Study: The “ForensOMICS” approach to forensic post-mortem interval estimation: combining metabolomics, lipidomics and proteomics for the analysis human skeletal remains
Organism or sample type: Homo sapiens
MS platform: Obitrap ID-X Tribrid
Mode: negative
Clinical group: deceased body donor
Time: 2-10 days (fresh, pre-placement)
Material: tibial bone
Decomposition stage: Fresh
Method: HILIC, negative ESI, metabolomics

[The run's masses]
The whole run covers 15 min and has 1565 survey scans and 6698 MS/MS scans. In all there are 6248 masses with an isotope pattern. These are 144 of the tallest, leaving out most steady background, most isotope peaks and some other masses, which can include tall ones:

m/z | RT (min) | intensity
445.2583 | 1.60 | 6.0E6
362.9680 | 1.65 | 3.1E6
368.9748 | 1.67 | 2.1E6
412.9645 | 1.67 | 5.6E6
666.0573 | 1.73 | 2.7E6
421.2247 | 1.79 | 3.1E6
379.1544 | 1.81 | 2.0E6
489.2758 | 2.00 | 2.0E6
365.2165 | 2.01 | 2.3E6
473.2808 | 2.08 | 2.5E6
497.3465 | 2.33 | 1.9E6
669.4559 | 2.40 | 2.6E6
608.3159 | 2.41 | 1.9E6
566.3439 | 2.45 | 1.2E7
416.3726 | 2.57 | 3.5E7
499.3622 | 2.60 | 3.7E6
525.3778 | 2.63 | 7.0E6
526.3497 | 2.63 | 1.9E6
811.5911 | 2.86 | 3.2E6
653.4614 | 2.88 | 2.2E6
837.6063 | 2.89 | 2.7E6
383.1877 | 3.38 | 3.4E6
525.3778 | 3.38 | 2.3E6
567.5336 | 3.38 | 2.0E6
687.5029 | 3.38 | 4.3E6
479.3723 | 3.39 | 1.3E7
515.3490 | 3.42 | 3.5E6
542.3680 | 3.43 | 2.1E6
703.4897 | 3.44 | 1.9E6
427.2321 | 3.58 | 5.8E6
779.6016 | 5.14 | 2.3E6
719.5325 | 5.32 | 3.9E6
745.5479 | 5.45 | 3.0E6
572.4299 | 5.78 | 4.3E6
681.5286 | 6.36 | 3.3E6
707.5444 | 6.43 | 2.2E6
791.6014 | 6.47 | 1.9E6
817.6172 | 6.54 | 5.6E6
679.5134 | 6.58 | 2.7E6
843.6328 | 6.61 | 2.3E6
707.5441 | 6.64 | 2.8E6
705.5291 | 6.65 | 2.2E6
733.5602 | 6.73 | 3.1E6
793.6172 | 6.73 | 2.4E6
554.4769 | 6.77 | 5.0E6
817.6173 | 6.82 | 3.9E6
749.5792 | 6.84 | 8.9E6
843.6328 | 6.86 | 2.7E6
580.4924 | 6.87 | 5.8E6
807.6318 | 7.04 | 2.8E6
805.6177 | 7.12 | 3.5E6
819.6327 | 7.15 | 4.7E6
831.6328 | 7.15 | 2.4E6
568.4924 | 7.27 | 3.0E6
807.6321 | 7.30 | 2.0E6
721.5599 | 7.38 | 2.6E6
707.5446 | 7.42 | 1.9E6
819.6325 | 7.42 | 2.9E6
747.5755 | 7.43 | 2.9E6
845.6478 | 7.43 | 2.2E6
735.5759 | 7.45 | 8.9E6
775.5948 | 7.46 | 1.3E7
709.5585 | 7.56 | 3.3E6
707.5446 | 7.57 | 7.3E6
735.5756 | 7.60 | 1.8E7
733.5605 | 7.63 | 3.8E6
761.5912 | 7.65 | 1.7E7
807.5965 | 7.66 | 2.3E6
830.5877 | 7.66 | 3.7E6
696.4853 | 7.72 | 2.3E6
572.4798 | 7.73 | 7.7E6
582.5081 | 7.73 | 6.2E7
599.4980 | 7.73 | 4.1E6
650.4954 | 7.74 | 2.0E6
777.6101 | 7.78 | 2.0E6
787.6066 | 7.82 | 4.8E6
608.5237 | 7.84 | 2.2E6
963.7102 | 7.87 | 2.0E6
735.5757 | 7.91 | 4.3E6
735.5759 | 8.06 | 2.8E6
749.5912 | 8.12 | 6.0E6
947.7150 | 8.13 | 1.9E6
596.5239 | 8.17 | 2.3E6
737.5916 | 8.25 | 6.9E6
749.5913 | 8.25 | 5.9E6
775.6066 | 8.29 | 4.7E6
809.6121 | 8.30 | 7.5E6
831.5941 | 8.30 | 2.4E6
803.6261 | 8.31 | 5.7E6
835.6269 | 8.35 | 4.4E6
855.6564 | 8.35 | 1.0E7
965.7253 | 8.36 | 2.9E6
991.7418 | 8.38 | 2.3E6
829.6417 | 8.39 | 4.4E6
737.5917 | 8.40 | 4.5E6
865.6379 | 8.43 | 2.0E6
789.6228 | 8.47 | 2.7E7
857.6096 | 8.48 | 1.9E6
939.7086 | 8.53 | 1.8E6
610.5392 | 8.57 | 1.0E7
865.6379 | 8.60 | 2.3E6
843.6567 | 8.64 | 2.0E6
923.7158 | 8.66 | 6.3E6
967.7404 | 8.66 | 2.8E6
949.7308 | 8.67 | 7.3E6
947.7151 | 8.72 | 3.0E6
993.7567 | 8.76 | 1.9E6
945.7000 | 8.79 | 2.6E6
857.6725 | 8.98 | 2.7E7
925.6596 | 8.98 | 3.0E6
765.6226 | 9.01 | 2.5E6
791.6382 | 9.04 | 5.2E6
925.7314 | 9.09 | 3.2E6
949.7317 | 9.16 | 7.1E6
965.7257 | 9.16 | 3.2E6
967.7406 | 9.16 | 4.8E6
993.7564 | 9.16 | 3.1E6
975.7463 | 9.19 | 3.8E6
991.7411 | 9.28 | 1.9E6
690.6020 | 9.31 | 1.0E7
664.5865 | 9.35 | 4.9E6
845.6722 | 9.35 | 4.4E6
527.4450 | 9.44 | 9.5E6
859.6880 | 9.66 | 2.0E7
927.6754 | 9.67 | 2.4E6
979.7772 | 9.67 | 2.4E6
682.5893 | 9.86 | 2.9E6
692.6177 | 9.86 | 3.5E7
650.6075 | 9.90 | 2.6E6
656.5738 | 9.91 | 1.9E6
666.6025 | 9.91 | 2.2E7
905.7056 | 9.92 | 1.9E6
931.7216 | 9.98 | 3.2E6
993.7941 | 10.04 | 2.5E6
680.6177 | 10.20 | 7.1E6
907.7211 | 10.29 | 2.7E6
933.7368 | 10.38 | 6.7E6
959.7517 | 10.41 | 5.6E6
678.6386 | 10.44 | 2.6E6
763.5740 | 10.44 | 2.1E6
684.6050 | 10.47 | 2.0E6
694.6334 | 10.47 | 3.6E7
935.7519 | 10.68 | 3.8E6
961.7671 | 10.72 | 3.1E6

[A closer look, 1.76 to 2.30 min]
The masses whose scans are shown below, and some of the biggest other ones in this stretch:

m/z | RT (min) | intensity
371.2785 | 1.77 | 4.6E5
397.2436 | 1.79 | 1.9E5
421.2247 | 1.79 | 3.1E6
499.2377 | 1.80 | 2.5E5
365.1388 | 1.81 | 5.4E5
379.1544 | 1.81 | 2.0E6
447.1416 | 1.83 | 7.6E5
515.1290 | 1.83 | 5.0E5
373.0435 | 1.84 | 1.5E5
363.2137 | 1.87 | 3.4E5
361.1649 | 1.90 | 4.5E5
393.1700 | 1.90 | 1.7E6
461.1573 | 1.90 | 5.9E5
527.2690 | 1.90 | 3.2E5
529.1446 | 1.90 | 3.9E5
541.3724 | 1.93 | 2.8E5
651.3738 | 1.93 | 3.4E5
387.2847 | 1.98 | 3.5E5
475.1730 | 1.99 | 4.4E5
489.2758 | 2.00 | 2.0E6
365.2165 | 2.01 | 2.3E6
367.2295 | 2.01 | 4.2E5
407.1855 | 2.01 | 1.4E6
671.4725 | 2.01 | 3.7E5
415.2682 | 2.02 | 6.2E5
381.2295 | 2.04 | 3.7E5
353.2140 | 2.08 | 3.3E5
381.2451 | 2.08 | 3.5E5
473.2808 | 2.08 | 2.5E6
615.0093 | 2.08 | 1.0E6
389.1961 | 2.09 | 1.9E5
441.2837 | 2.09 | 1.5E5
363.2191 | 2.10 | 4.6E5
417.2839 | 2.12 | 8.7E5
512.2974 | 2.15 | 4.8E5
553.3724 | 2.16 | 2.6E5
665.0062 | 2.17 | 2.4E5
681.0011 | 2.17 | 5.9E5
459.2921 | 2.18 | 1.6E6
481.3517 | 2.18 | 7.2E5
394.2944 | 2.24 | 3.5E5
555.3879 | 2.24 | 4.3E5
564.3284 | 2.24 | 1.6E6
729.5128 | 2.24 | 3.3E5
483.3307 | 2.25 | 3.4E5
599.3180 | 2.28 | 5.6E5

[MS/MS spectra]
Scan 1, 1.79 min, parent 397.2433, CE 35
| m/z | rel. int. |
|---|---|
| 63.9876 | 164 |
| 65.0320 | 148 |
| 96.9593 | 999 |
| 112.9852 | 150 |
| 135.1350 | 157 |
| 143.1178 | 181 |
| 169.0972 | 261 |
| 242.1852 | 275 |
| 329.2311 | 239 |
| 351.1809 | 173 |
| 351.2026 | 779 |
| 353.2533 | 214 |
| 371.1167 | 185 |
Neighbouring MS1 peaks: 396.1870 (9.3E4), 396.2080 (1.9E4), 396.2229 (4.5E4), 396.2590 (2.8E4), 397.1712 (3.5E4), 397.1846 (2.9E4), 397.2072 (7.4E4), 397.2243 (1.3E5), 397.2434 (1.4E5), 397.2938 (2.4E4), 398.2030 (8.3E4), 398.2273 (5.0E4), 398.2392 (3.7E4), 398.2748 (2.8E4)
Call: Unassigned. The spectrum may be mixed.

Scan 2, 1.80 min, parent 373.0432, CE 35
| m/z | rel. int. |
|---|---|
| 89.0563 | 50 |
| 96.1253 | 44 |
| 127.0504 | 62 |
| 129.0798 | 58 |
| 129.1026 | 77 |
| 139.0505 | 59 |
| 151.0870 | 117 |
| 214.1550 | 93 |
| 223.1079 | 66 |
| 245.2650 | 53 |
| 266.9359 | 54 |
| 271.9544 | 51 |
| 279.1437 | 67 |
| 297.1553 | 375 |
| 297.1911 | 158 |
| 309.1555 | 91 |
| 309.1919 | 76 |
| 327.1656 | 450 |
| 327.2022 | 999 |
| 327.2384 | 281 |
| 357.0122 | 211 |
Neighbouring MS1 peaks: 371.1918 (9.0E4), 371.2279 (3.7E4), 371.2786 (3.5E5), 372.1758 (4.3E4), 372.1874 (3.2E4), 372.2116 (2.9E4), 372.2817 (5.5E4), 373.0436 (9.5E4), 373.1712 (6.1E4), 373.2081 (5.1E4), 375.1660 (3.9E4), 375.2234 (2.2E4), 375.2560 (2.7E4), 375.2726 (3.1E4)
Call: Unknown. The spectrum may be mixed.

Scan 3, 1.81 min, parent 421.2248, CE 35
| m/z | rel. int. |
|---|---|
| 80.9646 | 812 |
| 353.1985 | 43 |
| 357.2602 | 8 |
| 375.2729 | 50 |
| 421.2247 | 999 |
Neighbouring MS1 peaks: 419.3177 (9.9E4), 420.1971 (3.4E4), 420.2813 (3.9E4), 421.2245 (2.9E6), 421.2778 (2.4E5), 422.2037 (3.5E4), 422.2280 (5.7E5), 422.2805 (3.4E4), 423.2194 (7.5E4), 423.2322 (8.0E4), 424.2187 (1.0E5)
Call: Likely formula C20H38O7S ([M-H]-, ion C20H37O7S-).
Structure candidates for C20H38O7S [M-H]-, most likely first: Docusate, CCCCC(CC)COC(=O)CC(C(=O)OCC(CC)CCCC)S(=O)(=O)O: 0.26 | 1,4-dioctoxy-1,4-dioxobutane-2-sulfonic acid, CCCCCCCCOC(=O)CC(C(=O)OCCCCCCCC)S(=O)(=O)O: 0.10 | 2,3-bis(2-ethylhexyl)-2-sulfobutanedioic acid, CCCCC(CC)CC(C(=O)O)C(CC(CC)CCCC)(C(=O)O)S(=O)(=O)O: 0.08 | something else: 0.56
Annotated peaks: 421.2247: C20H37O7S- (precursor) | 353.1985: C16H33O6S- (loss of C4H4O) | 80.9646: HO3S-

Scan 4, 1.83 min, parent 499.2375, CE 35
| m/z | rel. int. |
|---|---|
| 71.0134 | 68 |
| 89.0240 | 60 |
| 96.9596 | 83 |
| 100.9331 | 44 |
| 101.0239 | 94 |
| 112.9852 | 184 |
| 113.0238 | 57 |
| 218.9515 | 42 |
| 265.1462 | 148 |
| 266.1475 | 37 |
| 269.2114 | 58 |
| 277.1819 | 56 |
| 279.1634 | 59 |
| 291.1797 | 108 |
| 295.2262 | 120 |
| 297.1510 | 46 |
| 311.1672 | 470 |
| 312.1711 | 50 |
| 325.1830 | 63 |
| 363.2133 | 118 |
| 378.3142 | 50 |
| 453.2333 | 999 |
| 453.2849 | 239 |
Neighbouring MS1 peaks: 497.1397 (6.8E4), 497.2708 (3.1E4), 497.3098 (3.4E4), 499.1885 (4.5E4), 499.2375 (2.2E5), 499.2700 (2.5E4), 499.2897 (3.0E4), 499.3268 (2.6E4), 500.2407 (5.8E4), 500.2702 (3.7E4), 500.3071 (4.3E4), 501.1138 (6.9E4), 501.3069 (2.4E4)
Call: The ion is C21H39O13-.

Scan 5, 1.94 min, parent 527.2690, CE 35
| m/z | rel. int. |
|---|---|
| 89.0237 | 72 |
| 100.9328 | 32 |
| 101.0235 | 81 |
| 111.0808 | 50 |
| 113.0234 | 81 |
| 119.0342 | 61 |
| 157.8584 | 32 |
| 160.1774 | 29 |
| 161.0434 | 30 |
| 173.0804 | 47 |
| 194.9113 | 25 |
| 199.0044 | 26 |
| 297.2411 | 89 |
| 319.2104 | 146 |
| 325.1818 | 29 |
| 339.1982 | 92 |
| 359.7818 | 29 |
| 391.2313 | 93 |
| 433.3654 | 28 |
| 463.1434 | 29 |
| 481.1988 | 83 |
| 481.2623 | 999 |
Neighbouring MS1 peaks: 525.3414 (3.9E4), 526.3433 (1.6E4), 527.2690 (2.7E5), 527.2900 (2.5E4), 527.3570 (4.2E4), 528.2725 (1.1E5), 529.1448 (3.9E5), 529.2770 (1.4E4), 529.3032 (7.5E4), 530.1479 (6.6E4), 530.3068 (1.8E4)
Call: The ion is C23H43O13-.
Annotated peaks: 481.2623: C22H41O11- (loss of CH2O2) | 391.2313: C19H35O8- (loss of C4H8O5) | 319.2104: C16H31O6- | 297.2411: C18H33O3- | 173.0804: C8H13O4- | 119.0342: C4H7O4- | 113.0234: C5H5O3- | 111.0808: C7H11O- | 101.0235: C4H5O3- | 89.0237: C3H5O3-

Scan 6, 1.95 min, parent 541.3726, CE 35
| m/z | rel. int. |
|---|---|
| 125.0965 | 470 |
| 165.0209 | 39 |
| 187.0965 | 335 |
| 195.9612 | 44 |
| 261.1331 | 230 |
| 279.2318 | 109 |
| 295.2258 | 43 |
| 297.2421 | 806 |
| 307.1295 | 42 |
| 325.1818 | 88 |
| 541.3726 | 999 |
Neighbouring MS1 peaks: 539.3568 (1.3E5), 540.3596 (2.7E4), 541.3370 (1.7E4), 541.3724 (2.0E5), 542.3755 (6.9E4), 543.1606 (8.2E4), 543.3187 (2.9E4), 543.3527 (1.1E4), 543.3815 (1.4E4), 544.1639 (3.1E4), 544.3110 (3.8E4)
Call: The ion is C30H53O8-.
Annotated peaks: 541.3726: C30H53O8- (precursor) | 297.2421: C18H33O3- | 295.2258: C18H31O3- | 279.2318: C18H31O2- | 261.1331: C12H21O6- | 187.0965: C9H15O4- | 125.0965: C8H13O-

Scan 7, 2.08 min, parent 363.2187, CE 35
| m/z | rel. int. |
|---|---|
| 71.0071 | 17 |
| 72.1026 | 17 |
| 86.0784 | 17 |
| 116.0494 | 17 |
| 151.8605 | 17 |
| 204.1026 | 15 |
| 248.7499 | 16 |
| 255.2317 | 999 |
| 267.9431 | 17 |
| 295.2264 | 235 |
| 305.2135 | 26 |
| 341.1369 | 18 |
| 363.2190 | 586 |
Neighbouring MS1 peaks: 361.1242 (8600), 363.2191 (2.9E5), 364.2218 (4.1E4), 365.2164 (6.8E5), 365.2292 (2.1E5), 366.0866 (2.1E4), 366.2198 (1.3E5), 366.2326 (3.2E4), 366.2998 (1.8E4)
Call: Ion formula probably C18H35O5S-.
Structure candidates for C18H36O5S [M-H]-, most likely first: 2-hexadecanoyloxyethanesulfonic acid, CCCCCCCCCCCCCCCC(=O)OCCS(=O)(=O)O: 0.12 | 1-hydroxyethylsulfonyl hexadecanoate, CCCCCCCCCCCCCCCC(=O)OS(=O)(=O)C(C)O: 0.04 | something else: 0.84
Annotated peaks: 363.2190: C18H35O5S- (precursor) | 295.2264: C18H31O3- | 255.2317: C16H31O2- (loss of C2H4O3S)

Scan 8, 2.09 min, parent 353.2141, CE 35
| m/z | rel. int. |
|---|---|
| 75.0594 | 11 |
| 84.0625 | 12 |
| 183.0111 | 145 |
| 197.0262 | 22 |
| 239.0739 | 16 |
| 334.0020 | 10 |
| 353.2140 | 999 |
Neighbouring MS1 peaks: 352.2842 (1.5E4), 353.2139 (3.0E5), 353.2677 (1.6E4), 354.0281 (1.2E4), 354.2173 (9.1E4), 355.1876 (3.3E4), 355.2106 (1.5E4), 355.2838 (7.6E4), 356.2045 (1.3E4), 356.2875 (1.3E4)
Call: Ion formula probably C20H33O3S-.
Structure candidates for C20H34O3S [M-H]-, most likely first: 4-tetradecylbenzenesulfonic acid, CCCCCCCCCCCCCCc1ccc(S(=O)(=O)O)cc1: 0.08 | 4-tetradecan-5-ylbenzenesulfonic acid, CCCCCCCCCC(CCCC)c1ccc(S(=O)(=O)O)cc1: 0.06 | 4-tetradecan-6-ylbenzenesulfonic acid, CCCCCCCCC(CCCCC)c1ccc(S(=O)(=O)O)cc1: 0.05 | 4-tetradecan-3-ylbenzenesulfonic acid, CCCCCCCCCCCC(CC)c1ccc(S(=O)(=O)O)cc1: 0.05 | 4-tetradecan-7-ylbenzenesulfonic acid, CCCCCCCC(CCCCCC)c1ccc(S(=O)(=O)O)cc1 (in silico): 0.04 | something else: 0.72
Annotated peaks: 353.2140: C20H33O3S- (precursor) | 239.0739: C12H15O3S- (loss of C8H18) | 197.0262: C9H9O3S- (loss of C11H24) | 183.0111: C8H7O3S- (loss of C12H26)

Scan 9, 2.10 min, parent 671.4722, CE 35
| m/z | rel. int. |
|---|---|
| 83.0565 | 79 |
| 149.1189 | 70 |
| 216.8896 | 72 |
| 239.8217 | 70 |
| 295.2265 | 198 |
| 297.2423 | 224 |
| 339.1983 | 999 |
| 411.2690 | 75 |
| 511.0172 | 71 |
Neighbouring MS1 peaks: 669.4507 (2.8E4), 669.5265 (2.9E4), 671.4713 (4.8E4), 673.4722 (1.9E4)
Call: Ion formula probably C37H67O10-. This ion alone may not settle the call.

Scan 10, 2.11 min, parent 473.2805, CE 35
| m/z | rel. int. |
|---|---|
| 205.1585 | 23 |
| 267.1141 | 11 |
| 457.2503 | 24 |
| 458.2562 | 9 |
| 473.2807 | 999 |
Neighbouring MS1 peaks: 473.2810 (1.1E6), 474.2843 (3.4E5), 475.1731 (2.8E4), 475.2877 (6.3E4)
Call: The ion is C28H42O4P-.
Annotated peaks: 473.2807: C28H42O4P- (precursor) | 457.2503: C27H38O4P- (loss of CH4) | 267.1141: C14H20O3P- | 205.1585: C14H21O-

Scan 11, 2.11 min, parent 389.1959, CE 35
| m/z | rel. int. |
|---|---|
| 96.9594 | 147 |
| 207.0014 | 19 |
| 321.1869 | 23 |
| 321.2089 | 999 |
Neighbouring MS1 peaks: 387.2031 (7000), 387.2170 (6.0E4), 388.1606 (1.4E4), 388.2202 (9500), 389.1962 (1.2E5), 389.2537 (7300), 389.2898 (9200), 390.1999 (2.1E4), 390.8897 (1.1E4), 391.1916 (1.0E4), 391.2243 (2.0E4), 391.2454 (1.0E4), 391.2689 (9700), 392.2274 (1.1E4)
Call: Likely formula C17H36O6S ([M+Na-2H]-, ion C17H34NaO6S-). Class: Organic sulfuric acids and derivatives. This ion alone may not settle the call.
Annotated peaks: 321.2089: C16H33O4S- (loss of CHNaO2) | 96.9594: HO4S-

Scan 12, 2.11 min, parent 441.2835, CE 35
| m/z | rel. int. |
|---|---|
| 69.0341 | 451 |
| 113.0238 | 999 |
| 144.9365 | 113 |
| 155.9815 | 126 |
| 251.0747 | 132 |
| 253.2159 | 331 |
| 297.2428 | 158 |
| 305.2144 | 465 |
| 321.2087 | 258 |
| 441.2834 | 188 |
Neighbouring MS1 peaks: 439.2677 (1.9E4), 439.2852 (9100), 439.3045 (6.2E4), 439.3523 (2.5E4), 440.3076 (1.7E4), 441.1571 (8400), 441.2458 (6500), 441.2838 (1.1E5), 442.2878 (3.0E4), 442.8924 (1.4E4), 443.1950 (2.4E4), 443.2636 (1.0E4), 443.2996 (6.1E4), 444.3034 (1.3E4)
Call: No annotation.

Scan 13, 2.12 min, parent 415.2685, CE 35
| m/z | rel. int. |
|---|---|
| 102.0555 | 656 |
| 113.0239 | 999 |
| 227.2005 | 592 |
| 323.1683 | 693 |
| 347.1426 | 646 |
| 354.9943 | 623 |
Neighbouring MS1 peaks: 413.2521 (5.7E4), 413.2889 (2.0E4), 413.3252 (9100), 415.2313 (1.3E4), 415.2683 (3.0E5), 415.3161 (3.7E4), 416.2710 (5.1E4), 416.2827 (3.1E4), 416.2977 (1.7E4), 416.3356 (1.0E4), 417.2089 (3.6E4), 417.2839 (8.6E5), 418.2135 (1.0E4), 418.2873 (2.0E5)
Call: Ion formula probably C22H39O7-. Much of the strong signal is not assigned to this ion.

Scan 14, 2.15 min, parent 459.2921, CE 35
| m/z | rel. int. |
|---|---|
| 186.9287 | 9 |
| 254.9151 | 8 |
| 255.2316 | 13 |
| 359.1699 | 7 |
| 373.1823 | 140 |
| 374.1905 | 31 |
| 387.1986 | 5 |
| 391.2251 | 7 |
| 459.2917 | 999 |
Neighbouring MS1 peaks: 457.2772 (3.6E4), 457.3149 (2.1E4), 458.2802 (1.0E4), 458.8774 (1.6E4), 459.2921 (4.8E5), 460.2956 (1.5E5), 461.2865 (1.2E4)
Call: Likely formula C28H44O3S ([M-H]-, ion C28H43O3S-).
Annotated peaks: 459.2917: C28H43O3S- (precursor) | 374.1905: C22H30O3S-• | 373.1823: C22H29O3S- (loss of C6H14) | 255.2316: C16H31O2-

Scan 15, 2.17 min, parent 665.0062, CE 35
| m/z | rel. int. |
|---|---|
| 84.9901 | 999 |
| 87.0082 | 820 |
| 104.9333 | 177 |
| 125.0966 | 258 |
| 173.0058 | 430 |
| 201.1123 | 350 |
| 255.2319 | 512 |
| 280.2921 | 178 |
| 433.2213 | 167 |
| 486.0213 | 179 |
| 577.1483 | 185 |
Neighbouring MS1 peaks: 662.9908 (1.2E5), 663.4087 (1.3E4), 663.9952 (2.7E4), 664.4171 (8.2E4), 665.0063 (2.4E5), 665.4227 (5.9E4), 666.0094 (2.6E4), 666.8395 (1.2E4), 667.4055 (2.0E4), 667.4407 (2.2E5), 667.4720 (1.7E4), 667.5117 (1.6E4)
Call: No annotation.

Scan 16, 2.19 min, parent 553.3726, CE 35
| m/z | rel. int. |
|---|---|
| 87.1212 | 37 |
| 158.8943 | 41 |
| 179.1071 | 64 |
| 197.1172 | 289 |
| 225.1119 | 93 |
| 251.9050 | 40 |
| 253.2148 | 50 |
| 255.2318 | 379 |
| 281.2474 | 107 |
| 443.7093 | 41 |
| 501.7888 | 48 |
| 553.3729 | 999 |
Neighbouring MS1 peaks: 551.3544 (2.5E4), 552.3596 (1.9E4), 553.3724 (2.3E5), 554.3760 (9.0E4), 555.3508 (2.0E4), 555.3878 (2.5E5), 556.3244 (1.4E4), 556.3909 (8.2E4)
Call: Ion formula probably C31H53O8-.
Annotated peaks: 553.3729: C31H53O8- (precursor) | 281.2474: C18H33O2- | 255.2318: C16H31O2- | 225.1119: C12H17O4- | 197.1172: C11H17O3- | 179.1071: C11H15O2-

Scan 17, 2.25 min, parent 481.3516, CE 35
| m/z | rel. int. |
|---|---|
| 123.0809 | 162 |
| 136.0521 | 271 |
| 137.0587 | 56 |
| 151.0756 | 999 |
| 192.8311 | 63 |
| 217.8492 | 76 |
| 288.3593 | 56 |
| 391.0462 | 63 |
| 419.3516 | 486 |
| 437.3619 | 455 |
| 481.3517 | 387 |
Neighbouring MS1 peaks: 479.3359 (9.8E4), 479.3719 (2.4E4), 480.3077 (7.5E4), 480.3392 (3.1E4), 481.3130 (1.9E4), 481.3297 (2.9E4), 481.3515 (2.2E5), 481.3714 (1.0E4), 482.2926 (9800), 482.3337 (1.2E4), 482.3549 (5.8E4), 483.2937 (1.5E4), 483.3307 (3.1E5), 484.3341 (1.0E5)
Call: Likely formula C28H50O6 ([M-H]-, ion C28H49O6-).
Annotated peaks: 481.3517: C28H49O6- (precursor) | 437.3619: C27H49O4- (loss of CO2) | 419.3516: C27H47O3- (loss of CH2O3) | 151.0756: C9H11O2- | 136.0521: C8H8O2-• | 123.0809: C8H11O-

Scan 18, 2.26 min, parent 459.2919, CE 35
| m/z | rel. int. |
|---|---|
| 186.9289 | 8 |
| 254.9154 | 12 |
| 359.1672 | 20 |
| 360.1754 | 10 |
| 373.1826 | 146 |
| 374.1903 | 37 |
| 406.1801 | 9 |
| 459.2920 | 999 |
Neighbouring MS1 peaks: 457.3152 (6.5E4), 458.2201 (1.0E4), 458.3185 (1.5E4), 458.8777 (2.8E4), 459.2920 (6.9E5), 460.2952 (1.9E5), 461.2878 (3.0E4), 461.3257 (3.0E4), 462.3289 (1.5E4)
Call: Likely formula C28H44O3S ([M-H]-, ion C28H43O3S-).
Annotated peaks: 459.2920: C28H43O3S- (precursor) | 374.1903: C22H30O3S-• | 373.1826: C22H29O3S- (loss of C6H14) | 359.1672: C21H27O3S- (loss of C7H16)

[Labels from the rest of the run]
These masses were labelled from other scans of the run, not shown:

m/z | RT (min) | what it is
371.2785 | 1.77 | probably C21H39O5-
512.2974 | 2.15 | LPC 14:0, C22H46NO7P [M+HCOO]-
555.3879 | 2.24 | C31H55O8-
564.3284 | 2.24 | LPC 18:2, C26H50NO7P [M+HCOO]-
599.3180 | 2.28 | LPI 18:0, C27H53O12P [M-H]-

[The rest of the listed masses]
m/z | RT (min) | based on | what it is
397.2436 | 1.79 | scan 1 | not assigned
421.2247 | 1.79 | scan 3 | probably C20H38O7S [M-H]-
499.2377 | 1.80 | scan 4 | probably C21H39O13-
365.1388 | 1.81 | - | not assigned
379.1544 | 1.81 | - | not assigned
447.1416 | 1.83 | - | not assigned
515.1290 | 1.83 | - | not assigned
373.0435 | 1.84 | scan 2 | not assigned
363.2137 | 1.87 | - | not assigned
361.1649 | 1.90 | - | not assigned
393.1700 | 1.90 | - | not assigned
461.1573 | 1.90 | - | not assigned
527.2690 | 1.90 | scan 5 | C23H43O13-
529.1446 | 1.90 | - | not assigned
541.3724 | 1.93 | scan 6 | C30H53O8-
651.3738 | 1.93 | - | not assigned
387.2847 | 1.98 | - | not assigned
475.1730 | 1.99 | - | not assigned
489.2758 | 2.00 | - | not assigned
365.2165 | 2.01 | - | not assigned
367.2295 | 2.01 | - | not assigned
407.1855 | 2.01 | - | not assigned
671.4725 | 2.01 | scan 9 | tentatively C37H67O10-
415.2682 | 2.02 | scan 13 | tentatively C22H39O7- (the spectrum may be mixed)
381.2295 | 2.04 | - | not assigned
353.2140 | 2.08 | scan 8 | tentatively C20H33O3S-
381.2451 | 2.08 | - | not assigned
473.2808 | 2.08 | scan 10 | C28H42O4P-
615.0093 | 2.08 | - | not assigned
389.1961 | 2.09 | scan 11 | probably C17H36O6S [M+Na-2H]-
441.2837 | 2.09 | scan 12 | not assigned
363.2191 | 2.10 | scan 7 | tentatively C18H35O5S-
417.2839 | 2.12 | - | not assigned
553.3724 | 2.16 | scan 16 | tentatively C31H53O8-
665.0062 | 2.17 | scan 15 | not assigned
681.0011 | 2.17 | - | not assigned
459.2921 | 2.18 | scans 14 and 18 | probably C28H44O3S [M-H]-
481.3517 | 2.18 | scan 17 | probably C28H50O6 [M-H]-
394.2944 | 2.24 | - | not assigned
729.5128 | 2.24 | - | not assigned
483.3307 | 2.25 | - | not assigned